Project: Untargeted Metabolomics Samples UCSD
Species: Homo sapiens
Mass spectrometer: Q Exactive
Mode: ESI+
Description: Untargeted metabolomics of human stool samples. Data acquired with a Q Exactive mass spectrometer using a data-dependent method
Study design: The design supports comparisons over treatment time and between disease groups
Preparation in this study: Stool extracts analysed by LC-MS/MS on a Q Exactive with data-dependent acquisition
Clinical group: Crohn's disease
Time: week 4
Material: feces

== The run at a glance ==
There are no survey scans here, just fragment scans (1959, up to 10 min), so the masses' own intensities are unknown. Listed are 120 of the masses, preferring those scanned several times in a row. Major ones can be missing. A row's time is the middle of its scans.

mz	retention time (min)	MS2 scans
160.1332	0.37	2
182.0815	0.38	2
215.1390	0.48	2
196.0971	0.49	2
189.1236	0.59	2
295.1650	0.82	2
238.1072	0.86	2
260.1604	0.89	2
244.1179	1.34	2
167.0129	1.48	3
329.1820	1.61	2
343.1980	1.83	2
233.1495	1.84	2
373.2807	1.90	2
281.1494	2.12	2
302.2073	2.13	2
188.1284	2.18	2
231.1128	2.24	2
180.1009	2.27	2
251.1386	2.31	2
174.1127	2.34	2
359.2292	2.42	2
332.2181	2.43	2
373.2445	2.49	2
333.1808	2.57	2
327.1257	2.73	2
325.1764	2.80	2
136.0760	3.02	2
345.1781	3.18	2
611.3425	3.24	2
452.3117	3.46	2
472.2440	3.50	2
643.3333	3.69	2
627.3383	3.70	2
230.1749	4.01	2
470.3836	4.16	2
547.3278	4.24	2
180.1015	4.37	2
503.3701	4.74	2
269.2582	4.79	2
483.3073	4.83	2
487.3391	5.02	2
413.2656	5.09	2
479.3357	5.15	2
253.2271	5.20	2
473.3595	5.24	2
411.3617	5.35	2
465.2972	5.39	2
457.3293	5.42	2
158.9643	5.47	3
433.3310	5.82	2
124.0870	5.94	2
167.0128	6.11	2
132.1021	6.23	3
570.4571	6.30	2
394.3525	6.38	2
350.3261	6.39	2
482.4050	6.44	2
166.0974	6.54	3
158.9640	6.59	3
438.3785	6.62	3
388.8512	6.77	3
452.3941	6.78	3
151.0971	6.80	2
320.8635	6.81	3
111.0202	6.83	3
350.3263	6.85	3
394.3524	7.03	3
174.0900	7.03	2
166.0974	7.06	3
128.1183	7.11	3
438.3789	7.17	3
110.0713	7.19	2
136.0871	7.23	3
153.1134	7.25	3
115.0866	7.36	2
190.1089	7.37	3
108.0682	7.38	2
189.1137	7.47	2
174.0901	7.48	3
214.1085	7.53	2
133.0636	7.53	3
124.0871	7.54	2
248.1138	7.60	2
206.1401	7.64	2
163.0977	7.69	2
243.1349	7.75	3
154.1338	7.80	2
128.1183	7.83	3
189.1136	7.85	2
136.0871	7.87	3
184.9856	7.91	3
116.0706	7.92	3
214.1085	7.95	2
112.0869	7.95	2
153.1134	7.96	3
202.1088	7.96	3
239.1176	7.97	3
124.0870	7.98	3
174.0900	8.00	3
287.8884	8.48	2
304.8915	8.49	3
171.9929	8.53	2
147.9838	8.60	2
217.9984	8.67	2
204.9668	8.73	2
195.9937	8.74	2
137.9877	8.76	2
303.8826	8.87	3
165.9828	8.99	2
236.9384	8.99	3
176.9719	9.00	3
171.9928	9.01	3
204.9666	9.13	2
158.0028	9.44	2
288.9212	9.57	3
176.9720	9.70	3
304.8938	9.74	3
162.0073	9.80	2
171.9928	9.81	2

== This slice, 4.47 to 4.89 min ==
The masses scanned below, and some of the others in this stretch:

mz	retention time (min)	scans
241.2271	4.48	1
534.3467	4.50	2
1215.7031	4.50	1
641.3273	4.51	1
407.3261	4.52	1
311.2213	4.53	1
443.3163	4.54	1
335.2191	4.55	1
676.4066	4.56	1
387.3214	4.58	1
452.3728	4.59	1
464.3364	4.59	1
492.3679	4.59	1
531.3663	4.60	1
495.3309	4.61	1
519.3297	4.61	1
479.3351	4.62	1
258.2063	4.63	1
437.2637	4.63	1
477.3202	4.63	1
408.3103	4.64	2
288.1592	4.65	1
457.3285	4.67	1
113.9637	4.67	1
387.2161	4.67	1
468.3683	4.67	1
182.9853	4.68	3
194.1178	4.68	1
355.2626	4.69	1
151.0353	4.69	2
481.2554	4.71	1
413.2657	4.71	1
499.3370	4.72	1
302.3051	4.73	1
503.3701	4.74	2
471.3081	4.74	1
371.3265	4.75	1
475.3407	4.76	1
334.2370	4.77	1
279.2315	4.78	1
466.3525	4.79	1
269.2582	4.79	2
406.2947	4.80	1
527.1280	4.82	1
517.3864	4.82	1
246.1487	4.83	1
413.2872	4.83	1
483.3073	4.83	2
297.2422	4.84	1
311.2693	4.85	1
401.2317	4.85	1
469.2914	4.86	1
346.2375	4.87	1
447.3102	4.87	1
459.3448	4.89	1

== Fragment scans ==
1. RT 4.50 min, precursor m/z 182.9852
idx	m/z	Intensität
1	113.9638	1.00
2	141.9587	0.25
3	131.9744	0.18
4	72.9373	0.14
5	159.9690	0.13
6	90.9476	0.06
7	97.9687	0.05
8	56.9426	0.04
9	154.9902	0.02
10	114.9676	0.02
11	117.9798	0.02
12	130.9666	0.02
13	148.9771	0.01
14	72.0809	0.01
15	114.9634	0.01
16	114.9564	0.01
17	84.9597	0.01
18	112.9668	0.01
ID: Likely inorganic or metal-containing ion.

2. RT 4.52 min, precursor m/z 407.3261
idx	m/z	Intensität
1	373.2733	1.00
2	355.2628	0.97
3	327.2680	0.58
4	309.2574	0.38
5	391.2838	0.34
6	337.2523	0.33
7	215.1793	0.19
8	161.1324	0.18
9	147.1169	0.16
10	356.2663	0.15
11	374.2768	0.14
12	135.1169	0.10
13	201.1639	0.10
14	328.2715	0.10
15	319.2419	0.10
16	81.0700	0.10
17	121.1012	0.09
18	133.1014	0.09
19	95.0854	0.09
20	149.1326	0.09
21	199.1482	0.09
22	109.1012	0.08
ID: Ion formula probably C24H43N2O3+. A better scan would help confirm this. Some main peaks are unassigned, so the spectrum may be mixed.

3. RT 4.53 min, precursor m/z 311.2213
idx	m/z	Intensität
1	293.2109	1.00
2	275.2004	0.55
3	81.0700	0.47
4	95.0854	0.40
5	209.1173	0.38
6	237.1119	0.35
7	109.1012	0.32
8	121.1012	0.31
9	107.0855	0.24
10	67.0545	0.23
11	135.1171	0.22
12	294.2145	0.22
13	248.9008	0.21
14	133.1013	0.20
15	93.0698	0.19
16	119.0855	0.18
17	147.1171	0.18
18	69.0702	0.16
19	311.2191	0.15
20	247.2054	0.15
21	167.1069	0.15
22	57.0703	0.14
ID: Composition C18H31O4+; not identified further.
Fragment ions: 57.0703 C4H9+; 67.0545 C5H7+; 69.0702 C5H9+; 81.0700 C6H9+; 93.0698 C7H9+; 95.0854 C7H11+; 107.0855 C8H11+; 109.1012 C8H13+; 119.0855 C9H11+; 121.1012 C9H13+; 133.1013 C10H13+; 135.1171 C10H15+; 147.1171 C11H15+; 167.1069 C10H15O2+; 209.1173 C12H17O3+; 247.2054 C17H27O+ (CH2O2 + H2O lost); 275.2004 C18H27O2+ (2 H2O lost); 293.2109 C18H29O3+ (H2O lost); 311.2191 precursor

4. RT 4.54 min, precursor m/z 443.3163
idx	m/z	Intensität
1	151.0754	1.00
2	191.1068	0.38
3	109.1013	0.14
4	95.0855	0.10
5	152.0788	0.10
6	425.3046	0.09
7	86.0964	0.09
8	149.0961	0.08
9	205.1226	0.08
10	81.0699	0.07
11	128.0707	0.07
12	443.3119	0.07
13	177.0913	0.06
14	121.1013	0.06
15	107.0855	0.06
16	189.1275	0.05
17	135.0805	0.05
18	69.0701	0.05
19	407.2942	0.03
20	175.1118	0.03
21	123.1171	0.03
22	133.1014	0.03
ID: Likely formula C28H42O4 ([M+H]+, ion C28H43O4+). Class: Prenol lipids.
Fragment ions: 69.0701 C5H9+; 81.0699 C6H9+; 95.0855 C7H11+; 107.0855 C8H11+; 109.1013 C8H13+; 121.1013 C9H13+; 135.0805 C9H11O+; 149.0961 C10H13O+; 151.0754 C9H11O2+; 177.0913 C11H13O2+; 189.1275 C13H17O+; 191.1068 C12H15O2+; 205.1226 C13H17O2+; 425.3046 C28H41O3+ (H2O lost); 443.3119 precursor
Candidates for C28H42O4 [M+H]+, with the chance of each: CC(=CCCC1(C)CCc2c(C)c(O)cc(C)c2O1)CCC=C(C)CCCC(C)C(=O)O, p=0.14; CC(=CCCC1(C)CCc2cc(O)c(C)c(C)c2O1)CCC=C(C)CCCC(C)C(=O)O (in silico), p=0.10; COC(=O)C(C)CCCC(C)=CCCC(C)=CCCC1(C)CCc2cc(O)cc(C)c2O1, p=0.08; COc1cc(C)c2c(c1)CCC(C)(CCC=C(C)CCC=C(C)CCCC(C)C(=O)O)O2, p=0.07; not listed, p=0.61

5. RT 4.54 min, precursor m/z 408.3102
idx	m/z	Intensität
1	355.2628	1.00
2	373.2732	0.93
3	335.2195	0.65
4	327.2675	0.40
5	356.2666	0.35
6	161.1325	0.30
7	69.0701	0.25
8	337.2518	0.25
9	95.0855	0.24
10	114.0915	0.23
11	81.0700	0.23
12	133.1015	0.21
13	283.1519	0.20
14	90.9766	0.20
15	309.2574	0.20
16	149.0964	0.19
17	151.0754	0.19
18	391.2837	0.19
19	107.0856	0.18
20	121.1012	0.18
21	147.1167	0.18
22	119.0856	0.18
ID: Composition C24H42NO4+; not identified further. Class: Steroids and steroid derivatives.
Fragment ions: 69.0701 C5H9+; 81.0700 C6H9+; 95.0855 C7H11+; 107.0856 C8H11+; 119.0856 C9H11+; 121.1012 C9H13+; 133.1015 C10H13+; 147.1167 C11H15+; 149.0964 C10H13O+; 151.0754 C9H11O2+; 161.1325 C12H17+; 309.2574 C23H33+; 327.2675 C23H35O+; 337.2518 C24H33O+; 355.2628 C24H35O2+ (2 H2O + NH3 lost); 373.2732 C24H37O3+ (H2O + NH3 lost); 391.2837 C24H39O4+ (NH3 lost)

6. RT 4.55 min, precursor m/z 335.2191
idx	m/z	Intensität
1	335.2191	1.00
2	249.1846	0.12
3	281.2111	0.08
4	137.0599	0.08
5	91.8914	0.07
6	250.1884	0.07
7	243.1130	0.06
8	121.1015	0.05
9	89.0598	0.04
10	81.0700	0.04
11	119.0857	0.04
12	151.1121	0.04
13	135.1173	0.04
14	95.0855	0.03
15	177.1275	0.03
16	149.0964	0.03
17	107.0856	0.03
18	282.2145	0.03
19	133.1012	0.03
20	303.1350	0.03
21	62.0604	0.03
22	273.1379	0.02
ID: Ion formula probably C18H32NaO4+. A better scan would help confirm this.
Fragment ions: 81.0700 C6H9+; 95.0855 C7H11+; 107.0856 C8H11+; 119.0857 C9H11+; 121.1015 C9H13+; 133.1012 C10H13+; 135.1173 C10H15+; 137.0599 C8H9O2+; 149.0964 C10H13O+; 151.1121 C10H15O+; 177.1275 C12H17O+; 249.1846 C16H25O2+; 281.2111 C17H29O3+ (CH3NaO lost); 335.2191 precursor

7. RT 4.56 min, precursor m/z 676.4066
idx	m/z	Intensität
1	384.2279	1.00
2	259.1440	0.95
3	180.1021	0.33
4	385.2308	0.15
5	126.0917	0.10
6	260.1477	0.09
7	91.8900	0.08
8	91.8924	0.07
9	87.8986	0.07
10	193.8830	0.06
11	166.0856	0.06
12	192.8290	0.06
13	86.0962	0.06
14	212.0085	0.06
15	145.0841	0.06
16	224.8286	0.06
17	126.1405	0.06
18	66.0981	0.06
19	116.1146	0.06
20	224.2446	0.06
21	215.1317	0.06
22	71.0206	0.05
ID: Low-mass fragments fit 126.0917 C7H12NO+, 86.0962 C5H12N+. No formula scored well. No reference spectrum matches.

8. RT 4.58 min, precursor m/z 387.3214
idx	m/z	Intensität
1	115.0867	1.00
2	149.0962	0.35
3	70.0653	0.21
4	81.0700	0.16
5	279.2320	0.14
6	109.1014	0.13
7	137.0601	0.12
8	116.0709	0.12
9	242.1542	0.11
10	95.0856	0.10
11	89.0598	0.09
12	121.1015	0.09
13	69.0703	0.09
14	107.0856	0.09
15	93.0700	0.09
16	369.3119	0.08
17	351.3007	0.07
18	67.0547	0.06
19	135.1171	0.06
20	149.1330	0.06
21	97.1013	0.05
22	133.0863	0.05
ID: Ion formula probably C21H43N2O4+.
Fragment ions: 67.0547 C5H7+; 69.0703 C5H9+; 70.0653 C4H8N+; 81.0700 C6H9+; 93.0700 C7H9+; 95.0856 C7H11+; 97.1013 C7H13+; 107.0856 C8H11+; 109.1014 C8H13+; 115.0867 C5H11N2O+; 116.0709 C5H10NO2+; 121.1015 C9H13+; 135.1171 C10H15+; 137.0601 C8H9O2+; 149.0962 C10H13O+; 149.1330 C11H17+; 279.2320 C18H31O2+; 351.3007 C21H39N2O2+ (2 H2O lost); 369.3119 C21H41N2O3+ (H2O lost)

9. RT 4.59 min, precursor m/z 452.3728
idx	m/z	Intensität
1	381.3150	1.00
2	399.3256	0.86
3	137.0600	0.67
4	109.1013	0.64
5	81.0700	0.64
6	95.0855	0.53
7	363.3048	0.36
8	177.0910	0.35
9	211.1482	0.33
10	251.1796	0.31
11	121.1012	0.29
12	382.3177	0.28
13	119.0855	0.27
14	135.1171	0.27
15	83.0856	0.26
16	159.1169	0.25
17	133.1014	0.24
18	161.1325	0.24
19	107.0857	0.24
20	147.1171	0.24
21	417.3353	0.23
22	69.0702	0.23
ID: Likely formula C27H46O4 ([M+NH4]+, ion C27H50NO4+). Class: Steroids and steroid derivatives.
Fragment ions: 69.0702 C5H9+; 81.0700 C6H9+; 83.0856 C6H11+; 95.0855 C7H11+; 107.0857 C8H11+; 109.1013 C8H13+; 119.0855 C9H11+; 121.1012 C9H13+; 133.1014 C10H13+; 135.1171 C10H15+; 137.0600 C8H9O2+; 147.1171 C11H15+; 159.1169 C12H15+; 161.1325 C12H17+; 177.0910 C11H13O2+; 211.1482 C16H19+; 363.3048 C27H39+; 381.3150 C27H41O+; 399.3256 C27H43O2+ (2 H2O + NH3 lost); 417.3353 C27H45O3+ (H2O + NH3 lost)
Candidates for C27H46O4 [M+NH4]+, with the chance of each: 3alpha,7alpha,12alpha-trihydroxy-5beta-cholestan-26-al, CC(C=O)CCCC(C)C1CCC2C3C(O)CC4CC(O)CCC4(C)C3CC(O)C12C, p=0.12; 5-Cholestene-3beta,7alpha,12alpha,25-tetrol, CC(CCCC(C)(C)O)C1CCC2C3C(O)C=C4CC(O)CCC4(C)C3CC(O)C12C, p=0.04; CC(CCC(O)C(C)(C)O)C1CCC2C3C(O)CC4CC(=O)CCC4(C)C3CCC12C, p=0.03; not listed, p=0.81

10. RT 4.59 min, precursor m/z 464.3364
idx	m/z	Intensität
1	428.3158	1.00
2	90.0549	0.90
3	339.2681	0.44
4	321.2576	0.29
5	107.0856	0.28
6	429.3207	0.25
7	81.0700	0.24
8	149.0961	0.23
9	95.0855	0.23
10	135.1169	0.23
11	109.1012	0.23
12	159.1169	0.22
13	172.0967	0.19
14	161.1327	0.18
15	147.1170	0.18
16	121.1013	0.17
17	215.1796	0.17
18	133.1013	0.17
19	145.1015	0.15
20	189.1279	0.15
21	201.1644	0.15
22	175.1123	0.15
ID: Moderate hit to Ala-DCA, CC(NC(=O)CCC(C)C1CCC2C3CCC4CC(O)CCC4(C)C3CC(O)C12C)C(=O)O; C27H45NO5 as [M+H]+. The formula is firmer than the structure. Ambiguous: Alanine conjugated chenodeoxycholic acid (CC(NC(=O)CCC(C)C1CCC2C3C(O)CC4CC(O)CCC4(C)C3CCC12C)C(=O)O) fits too.
Fragment ions: 81.0700 C6H9+; 90.0549 C3H8NO2+; 95.0855 C7H11+; 107.0856 C8H11+; 109.1012 C8H13+; 121.1013 C9H13+; 133.1013 C10H13+; 135.1169 C10H15+; 145.1015 C11H13+; 147.1170 C11H15+; 159.1169 C12H15+; 161.1327 C12H17+; 172.0967 C8H14NO3+; 189.1279 C13H17O+; 201.1644 C15H21+; 215.1796 C16H23+; 321.2576 C24H33+; 339.2681 C24H35O+; 428.3158 C27H42NO3+ (2 H2O lost)

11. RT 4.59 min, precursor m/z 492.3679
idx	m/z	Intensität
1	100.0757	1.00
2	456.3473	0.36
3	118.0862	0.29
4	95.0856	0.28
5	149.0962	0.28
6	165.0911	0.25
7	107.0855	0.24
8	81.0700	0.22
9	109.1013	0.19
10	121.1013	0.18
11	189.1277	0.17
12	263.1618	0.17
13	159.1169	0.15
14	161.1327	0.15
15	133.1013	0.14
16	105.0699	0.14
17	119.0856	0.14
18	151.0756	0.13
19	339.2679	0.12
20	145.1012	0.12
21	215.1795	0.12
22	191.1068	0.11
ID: [M+H]+ of C29H49NO5; probably Val-UDCA, CC(C)C(NC(=O)CCC(C)C1CCC2C3C(O)CC4CC(O)CCC4(C)C3CCC12C)C(=O)O or a near isomer. Class: Steroids and steroid derivatives.
Fragment ions: 81.0700 C6H9+; 95.0856 C7H11+; 100.0757 C5H10NO+; 105.0699 C8H9+; 107.0855 C8H11+; 109.1013 C8H13+; 118.0862 C5H12NO2+; 119.0856 C9H11+; 121.1013 C9H13+; 133.1013 C10H13+; 145.1012 C11H13+; 149.0962 C10H13O+; 151.0756 C9H11O2+; 159.1169 C12H15+; 161.1327 C12H17+; 165.0911 C10H13O2+; 189.1277 C13H17O+; 191.1068 C12H15O2+; 215.1795 C16H23+; 456.3473 C29H46NO3+ (2 H2O lost)

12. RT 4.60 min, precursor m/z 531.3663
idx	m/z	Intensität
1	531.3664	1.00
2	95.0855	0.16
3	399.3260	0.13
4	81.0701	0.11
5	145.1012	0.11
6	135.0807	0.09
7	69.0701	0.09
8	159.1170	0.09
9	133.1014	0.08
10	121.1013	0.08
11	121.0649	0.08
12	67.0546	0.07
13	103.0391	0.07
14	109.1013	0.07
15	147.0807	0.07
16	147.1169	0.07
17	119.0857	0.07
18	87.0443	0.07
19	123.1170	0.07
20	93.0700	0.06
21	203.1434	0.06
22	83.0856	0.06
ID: Ion formula probably C32H51O6+.
Fragment ions: 67.0546 C5H7+; 69.0701 C5H9+; 81.0701 C6H9+; 83.0856 C6H11+; 87.0443 C4H7O2+; 93.0700 C7H9+; 95.0855 C7H11+; 103.0391 C4H7O3+; 109.1013 C8H13+; 119.0857 C9H11+; 121.0649 C8H9O+; 121.1013 C9H13+; 123.1170 C9H15+; 133.1014 C10H13+; 135.0807 C9H11O+; 145.1012 C11H13+; 147.0807 C10H11O+; 147.1169 C11H15+; 159.1170 C12H15+; 203.1434 C14H19O+; 399.3260 C27H43O2+; 531.3664 precursor

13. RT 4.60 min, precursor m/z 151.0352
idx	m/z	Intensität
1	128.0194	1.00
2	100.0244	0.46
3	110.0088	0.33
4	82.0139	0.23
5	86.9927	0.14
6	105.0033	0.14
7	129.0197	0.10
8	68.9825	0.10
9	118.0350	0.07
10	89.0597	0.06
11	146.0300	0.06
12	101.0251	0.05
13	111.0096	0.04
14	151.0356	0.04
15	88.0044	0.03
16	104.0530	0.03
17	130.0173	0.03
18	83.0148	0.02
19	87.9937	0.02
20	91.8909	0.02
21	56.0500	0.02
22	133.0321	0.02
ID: Reads as magnesium adduct ion (MgC5H7N2O2+).

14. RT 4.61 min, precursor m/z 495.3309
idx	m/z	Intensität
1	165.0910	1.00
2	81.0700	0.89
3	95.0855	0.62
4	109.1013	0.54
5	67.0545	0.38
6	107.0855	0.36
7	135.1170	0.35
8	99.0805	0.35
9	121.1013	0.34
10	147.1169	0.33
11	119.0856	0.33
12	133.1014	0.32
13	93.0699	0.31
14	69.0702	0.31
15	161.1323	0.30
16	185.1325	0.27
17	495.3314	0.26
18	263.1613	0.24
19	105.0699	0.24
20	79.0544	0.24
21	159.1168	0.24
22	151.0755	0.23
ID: Composition C28H47O7+; not identified further.
Fragment ions: 67.0545 C5H7+; 69.0702 C5H9+; 79.0544 C6H7+; 81.0700 C6H9+; 93.0699 C7H9+; 95.0855 C7H11+; 99.0805 C6H11O+; 105.0699 C8H9+; 107.0855 C8H11+; 109.1013 C8H13+; 119.0856 C9H11+; 121.1013 C9H13+; 133.1014 C10H13+; 135.1170 C10H15+; 147.1169 C11H15+; 151.0755 C9H11O2+; 159.1168 C12H15+; 161.1323 C12H17+; 165.0910 C10H13O2+; 185.1325 C14H17+; 495.3314 precursor

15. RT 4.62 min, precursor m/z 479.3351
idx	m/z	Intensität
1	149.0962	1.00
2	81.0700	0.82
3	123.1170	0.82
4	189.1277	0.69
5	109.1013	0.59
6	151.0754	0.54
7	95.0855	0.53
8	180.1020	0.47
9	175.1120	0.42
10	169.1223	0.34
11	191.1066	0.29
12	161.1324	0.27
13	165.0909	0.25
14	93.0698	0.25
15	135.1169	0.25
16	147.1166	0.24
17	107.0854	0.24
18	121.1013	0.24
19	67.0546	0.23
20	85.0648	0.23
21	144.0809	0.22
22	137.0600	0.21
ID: Composition C28H47O6+; not identified further.
Fragment ions: 67.0546 C5H7+; 81.0700 C6H9+; 85.0648 C5H9O+; 93.0698 C7H9+; 95.0855 C7H11+; 107.0854 C8H11+; 109.1013 C8H13+; 121.1013 C9H13+; 123.1170 C9H15+; 135.1169 C10H15+; 137.0600 C8H9O2+; 147.1166 C11H15+; 149.0962 C10H13O+; 151.0754 C9H11O2+; 161.1324 C12H17+; 165.0909 C10H13O2+; 169.1223 C10H17O2+; 175.1120 C12H15O+; 189.1277 C13H17O+; 191.1066 C12H15O2+

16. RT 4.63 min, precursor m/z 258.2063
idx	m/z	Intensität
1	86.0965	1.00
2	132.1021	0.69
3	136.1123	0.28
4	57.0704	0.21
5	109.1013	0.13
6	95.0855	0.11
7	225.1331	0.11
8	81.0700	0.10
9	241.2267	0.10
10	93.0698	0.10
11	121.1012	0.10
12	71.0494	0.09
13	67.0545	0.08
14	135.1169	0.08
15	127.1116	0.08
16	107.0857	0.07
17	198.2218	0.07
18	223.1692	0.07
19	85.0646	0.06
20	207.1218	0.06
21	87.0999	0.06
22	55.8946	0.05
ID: [M+H]+ of C14H27NO3. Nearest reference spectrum Leu-C8:0, CCCCCCCC(=O)NC(CC(C)C)C(=O)O; the fit is partial, so an isomer is as likely.
Fragment ions: 57.0704 C4H9+; 67.0545 C5H7+; 86.0965 C5H12N+; 109.1013 C8H13+; 127.1116 C8H15O+; 132.1021 C6H14NO2+

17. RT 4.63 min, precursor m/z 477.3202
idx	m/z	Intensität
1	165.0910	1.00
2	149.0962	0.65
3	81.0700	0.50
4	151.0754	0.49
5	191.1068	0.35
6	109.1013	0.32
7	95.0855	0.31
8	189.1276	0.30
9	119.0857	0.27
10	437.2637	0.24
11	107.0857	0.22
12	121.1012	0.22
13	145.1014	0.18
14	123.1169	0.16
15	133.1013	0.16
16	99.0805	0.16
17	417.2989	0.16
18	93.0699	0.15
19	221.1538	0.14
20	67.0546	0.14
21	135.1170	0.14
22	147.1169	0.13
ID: Ion formula probably C28H45O6+. This ion alone may not settle the call.
Fragment ions: 67.0546 C5H7+; 81.0700 C6H9+; 93.0699 C7H9+; 95.0855 C7H11+; 99.0805 C6H11O+; 107.0857 C8H11+; 109.1013 C8H13+; 119.0857 C9H11+; 121.1012 C9H13+; 123.1169 C9H15+; 133.1013 C10H13+; 135.1170 C10H15+; 145.1014 C11H13+; 147.1169 C11H15+; 149.0962 C10H13O+; 151.0754 C9H11O2+; 165.0910 C10H13O2+; 189.1276 C13H17O+; 191.1068 C12H15O2+; 221.1538 C14H21O2+; 417.2989 C26H41O4+ (C2H4O2 lost)

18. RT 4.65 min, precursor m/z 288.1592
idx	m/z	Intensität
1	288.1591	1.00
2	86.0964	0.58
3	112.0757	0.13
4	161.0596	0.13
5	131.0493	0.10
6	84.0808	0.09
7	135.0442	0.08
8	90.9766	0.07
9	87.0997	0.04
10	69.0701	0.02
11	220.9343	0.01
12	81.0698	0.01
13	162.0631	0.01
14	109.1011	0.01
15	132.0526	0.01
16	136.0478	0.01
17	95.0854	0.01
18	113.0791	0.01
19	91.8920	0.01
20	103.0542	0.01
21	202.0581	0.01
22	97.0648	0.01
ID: [M+H]+ of C17H21NO3; a weak lead is Piperanine, O=C(C=CCCc1ccc2c(c1)OCO2)N1CCCCC1 or something close to it. Class: Benzodioxoles.
Fragment ions: 69.0701 C5H9+; 84.0808 C5H10N+; 86.0964 C5H12N+; 112.0757 C6H10NO+; 131.0493 C9H7O+; 135.0442 C8H7O2+; 161.0596 C10H9O2+; 288.1591 precursor

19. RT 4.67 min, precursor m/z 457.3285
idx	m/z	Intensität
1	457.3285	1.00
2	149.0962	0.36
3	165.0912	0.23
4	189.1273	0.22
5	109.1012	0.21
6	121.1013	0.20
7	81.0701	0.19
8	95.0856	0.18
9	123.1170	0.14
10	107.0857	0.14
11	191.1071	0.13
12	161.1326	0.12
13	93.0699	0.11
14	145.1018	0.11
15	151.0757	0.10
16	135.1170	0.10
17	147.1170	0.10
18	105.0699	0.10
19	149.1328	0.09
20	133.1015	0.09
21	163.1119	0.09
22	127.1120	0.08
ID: Comes out with scan 9, and the two masses fit one molecule, C27H46O4, as [M+NH4]+ there and [M+Na]+ here. The ion is then C27H46NaO4+.
Fragment ions: 81.0701 C6H9+; 93.0699 C7H9+; 95.0856 C7H11+; 105.0699 C8H9+; 107.0857 C8H11+; 109.1012 C8H13+; 121.1013 C9H13+; 123.1170 C9H15+; 127.1120 C8H15O+; 133.1015 C10H13+; 135.1170 C10H15+; 145.1018 C11H13+; 147.1170 C11H15+; 149.0962 C10H13O+; 149.1328 C11H17+; 151.0757 C9H11O2+; 161.1326 C12H17+; 163.1119 C11H15O+; 165.0912 C10H13O2+; 189.1273 C13H17O+; 191.1071 C12H15O2+; 457.3285 precursor

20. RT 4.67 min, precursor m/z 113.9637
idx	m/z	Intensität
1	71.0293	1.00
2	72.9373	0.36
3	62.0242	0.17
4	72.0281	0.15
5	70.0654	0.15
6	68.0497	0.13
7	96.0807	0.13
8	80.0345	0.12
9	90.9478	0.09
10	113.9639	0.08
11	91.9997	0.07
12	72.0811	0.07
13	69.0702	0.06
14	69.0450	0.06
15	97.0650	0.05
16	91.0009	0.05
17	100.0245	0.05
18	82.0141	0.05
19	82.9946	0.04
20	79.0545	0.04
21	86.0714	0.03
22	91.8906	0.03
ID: No formula scored well. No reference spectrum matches.

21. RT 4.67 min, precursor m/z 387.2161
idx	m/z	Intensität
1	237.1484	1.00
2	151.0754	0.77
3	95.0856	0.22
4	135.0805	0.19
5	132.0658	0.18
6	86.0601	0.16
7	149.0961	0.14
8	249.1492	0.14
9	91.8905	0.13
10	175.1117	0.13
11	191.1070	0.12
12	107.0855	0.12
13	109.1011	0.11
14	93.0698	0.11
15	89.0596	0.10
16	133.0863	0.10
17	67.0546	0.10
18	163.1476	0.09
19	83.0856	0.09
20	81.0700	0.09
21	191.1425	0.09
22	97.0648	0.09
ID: Ion formula probably C23H31O5+.
Fragment ions: 67.0546 C5H7+; 81.0700 C6H9+; 83.0856 C6H11+; 93.0698 C7H9+; 95.0856 C7H11+; 97.0648 C6H9O+; 107.0855 C8H11+; 109.1011 C8H13+; 135.0805 C9H11O+; 149.0961 C10H13O+; 151.0754 C9H11O2+; 163.1476 C12H19+; 175.1117 C12H15O+; 191.1070 C12H15O2+; 191.1425 C13H19O+; 237.1484 C14H21O3+; 249.1492 C15H21O3+
Candidates for C23H30O5 [M+H]+, with the chance of each: Alpha-Nimolactone, CC(=O)OC1CC2C(C)(C)C(=O)C=CC2(C)C2CCC3(C)OC(=O)C=C3C12C, p=0.14; not listed, p=0.86

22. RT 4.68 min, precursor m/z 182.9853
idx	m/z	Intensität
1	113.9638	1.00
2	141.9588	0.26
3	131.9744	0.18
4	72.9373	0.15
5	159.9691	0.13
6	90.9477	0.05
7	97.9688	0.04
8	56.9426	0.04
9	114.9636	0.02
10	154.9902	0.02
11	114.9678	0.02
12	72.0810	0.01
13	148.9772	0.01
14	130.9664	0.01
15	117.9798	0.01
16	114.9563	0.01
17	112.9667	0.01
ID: Likely inorganic or metal-containing ion.

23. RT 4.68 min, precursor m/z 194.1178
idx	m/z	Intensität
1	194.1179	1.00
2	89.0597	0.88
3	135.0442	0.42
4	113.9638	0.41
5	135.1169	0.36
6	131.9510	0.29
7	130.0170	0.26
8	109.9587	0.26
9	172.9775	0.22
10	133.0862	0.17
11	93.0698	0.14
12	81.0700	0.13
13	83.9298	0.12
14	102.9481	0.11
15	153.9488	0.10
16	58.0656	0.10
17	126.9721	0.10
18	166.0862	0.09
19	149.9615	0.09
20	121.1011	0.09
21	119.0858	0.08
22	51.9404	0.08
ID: Ion formula probably C11H16NO2+.
Fragment ions: 58.0656 C3H8N+; 81.0700 C6H9+; 93.0698 C7H9+; 119.0858 C9H11+ (C2H5NO2 lost); 121.1011 C9H13+ (C2H3NO2 lost); 135.0442 C8H7O2+ (C3H9N lost); 135.1169 C10H15+ (CHNO2 lost); 166.0862 C9H12NO2+ (C2H4 lost); 194.1179 precursor
Candidates, with the chance of each: (4-carboxyphenyl)methyl-trimethylazanium, C[N+](C)(C)Cc1ccc(C(=O)O)cc1 as [M]+, p=0.29; 1,3-Benzodioxolylbutanamine, CCC(N)Cc1ccc2c(c1)OCO2 as [M+H]+, p=0.08; not listed, p=0.63

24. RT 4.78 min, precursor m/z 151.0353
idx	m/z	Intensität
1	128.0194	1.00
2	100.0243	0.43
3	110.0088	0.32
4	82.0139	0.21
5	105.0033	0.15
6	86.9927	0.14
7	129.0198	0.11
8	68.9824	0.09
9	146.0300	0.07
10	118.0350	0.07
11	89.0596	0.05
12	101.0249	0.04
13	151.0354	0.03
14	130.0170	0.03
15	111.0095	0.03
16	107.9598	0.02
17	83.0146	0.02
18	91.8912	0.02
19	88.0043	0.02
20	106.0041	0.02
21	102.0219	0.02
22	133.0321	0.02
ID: Reads as magnesium adduct ion (MgC5H7N2O2+).

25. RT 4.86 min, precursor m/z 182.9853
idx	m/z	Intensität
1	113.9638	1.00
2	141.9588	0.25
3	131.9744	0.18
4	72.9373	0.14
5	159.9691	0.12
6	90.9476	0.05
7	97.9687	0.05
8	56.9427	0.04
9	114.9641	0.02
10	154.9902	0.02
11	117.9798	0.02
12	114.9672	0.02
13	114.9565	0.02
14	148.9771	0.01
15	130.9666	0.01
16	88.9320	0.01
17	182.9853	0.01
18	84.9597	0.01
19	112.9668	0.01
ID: Likely inorganic or metal-containing ion.

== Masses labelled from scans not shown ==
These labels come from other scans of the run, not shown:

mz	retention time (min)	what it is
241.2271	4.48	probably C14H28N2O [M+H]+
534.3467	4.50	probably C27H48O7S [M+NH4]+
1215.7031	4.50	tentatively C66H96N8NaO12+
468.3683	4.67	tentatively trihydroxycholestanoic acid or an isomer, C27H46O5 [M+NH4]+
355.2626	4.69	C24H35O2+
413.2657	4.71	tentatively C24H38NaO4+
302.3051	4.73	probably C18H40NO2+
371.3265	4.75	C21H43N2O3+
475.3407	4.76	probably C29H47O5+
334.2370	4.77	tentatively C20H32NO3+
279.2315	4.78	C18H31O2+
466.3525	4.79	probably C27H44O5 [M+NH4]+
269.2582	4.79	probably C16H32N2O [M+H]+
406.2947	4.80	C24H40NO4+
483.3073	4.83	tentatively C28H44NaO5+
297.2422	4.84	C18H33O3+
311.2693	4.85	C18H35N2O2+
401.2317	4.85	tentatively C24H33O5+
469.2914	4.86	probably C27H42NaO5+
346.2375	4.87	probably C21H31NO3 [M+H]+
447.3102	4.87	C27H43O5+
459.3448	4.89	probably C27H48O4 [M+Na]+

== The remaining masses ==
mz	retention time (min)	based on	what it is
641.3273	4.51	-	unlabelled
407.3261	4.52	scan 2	tentatively C24H43N2O3+ (the spectrum may be mixed)
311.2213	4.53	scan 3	C18H31O4+
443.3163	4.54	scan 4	probably C28H42O4 [M+H]+
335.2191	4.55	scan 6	tentatively C18H32NaO4+
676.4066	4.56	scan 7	unlabelled
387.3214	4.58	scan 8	tentatively C21H43N2O4+
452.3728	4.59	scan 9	probably C27H46O4 [M+NH4]+
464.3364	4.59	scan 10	tentatively Ala-DCA or an isomer, C27H45NO5 [M+H]+
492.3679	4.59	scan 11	likely Val-UDCA or an isomer, C29H49NO5 [M+H]+
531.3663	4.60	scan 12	tentatively C32H51O6+
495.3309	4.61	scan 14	C28H47O7+
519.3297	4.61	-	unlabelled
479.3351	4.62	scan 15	C28H47O6+
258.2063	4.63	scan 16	tentatively Leu-C8:0 or an isomer, C14H27NO3 [M+H]+
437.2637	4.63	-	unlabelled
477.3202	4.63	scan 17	tentatively C28H45O6+
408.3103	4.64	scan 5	C24H42NO4+
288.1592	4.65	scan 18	tentatively Piperanine or an isomer, C17H21NO3 [M+H]+
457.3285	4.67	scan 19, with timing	probably [M+Na]+ of the molecule that gives 452.3728 (C27H46O4)
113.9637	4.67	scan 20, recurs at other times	unlabelled (perhaps background, or a peak's tail)
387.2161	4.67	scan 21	tentatively C23H31O5+
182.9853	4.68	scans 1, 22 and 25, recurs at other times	probably an inorganic or metal-containing ion (perhaps background, or a peak's tail)
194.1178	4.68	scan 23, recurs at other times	tentatively C11H16NO2+ (perhaps background, or a peak's tail)
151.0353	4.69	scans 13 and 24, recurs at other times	probably a magnesium adduct ion (perhaps background, or a peak's tail)
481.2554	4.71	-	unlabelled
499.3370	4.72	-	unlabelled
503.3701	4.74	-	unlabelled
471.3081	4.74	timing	probably [M+Na]+ of the molecule that gives 466.3525 (C27H44O5)
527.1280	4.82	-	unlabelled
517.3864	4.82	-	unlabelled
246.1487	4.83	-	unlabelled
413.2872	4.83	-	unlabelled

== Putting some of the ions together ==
- At 4.59 min, 2 masses probably come from one molecule, C27H46O4: 452.3728 [M+NH4]+ and 457.3285 [M+Na]+.
- At 4.79 min, 2 masses probably come from one molecule, C27H44O5: 466.3525 [M+NH4]+ and 471.3081 [M+Na]+.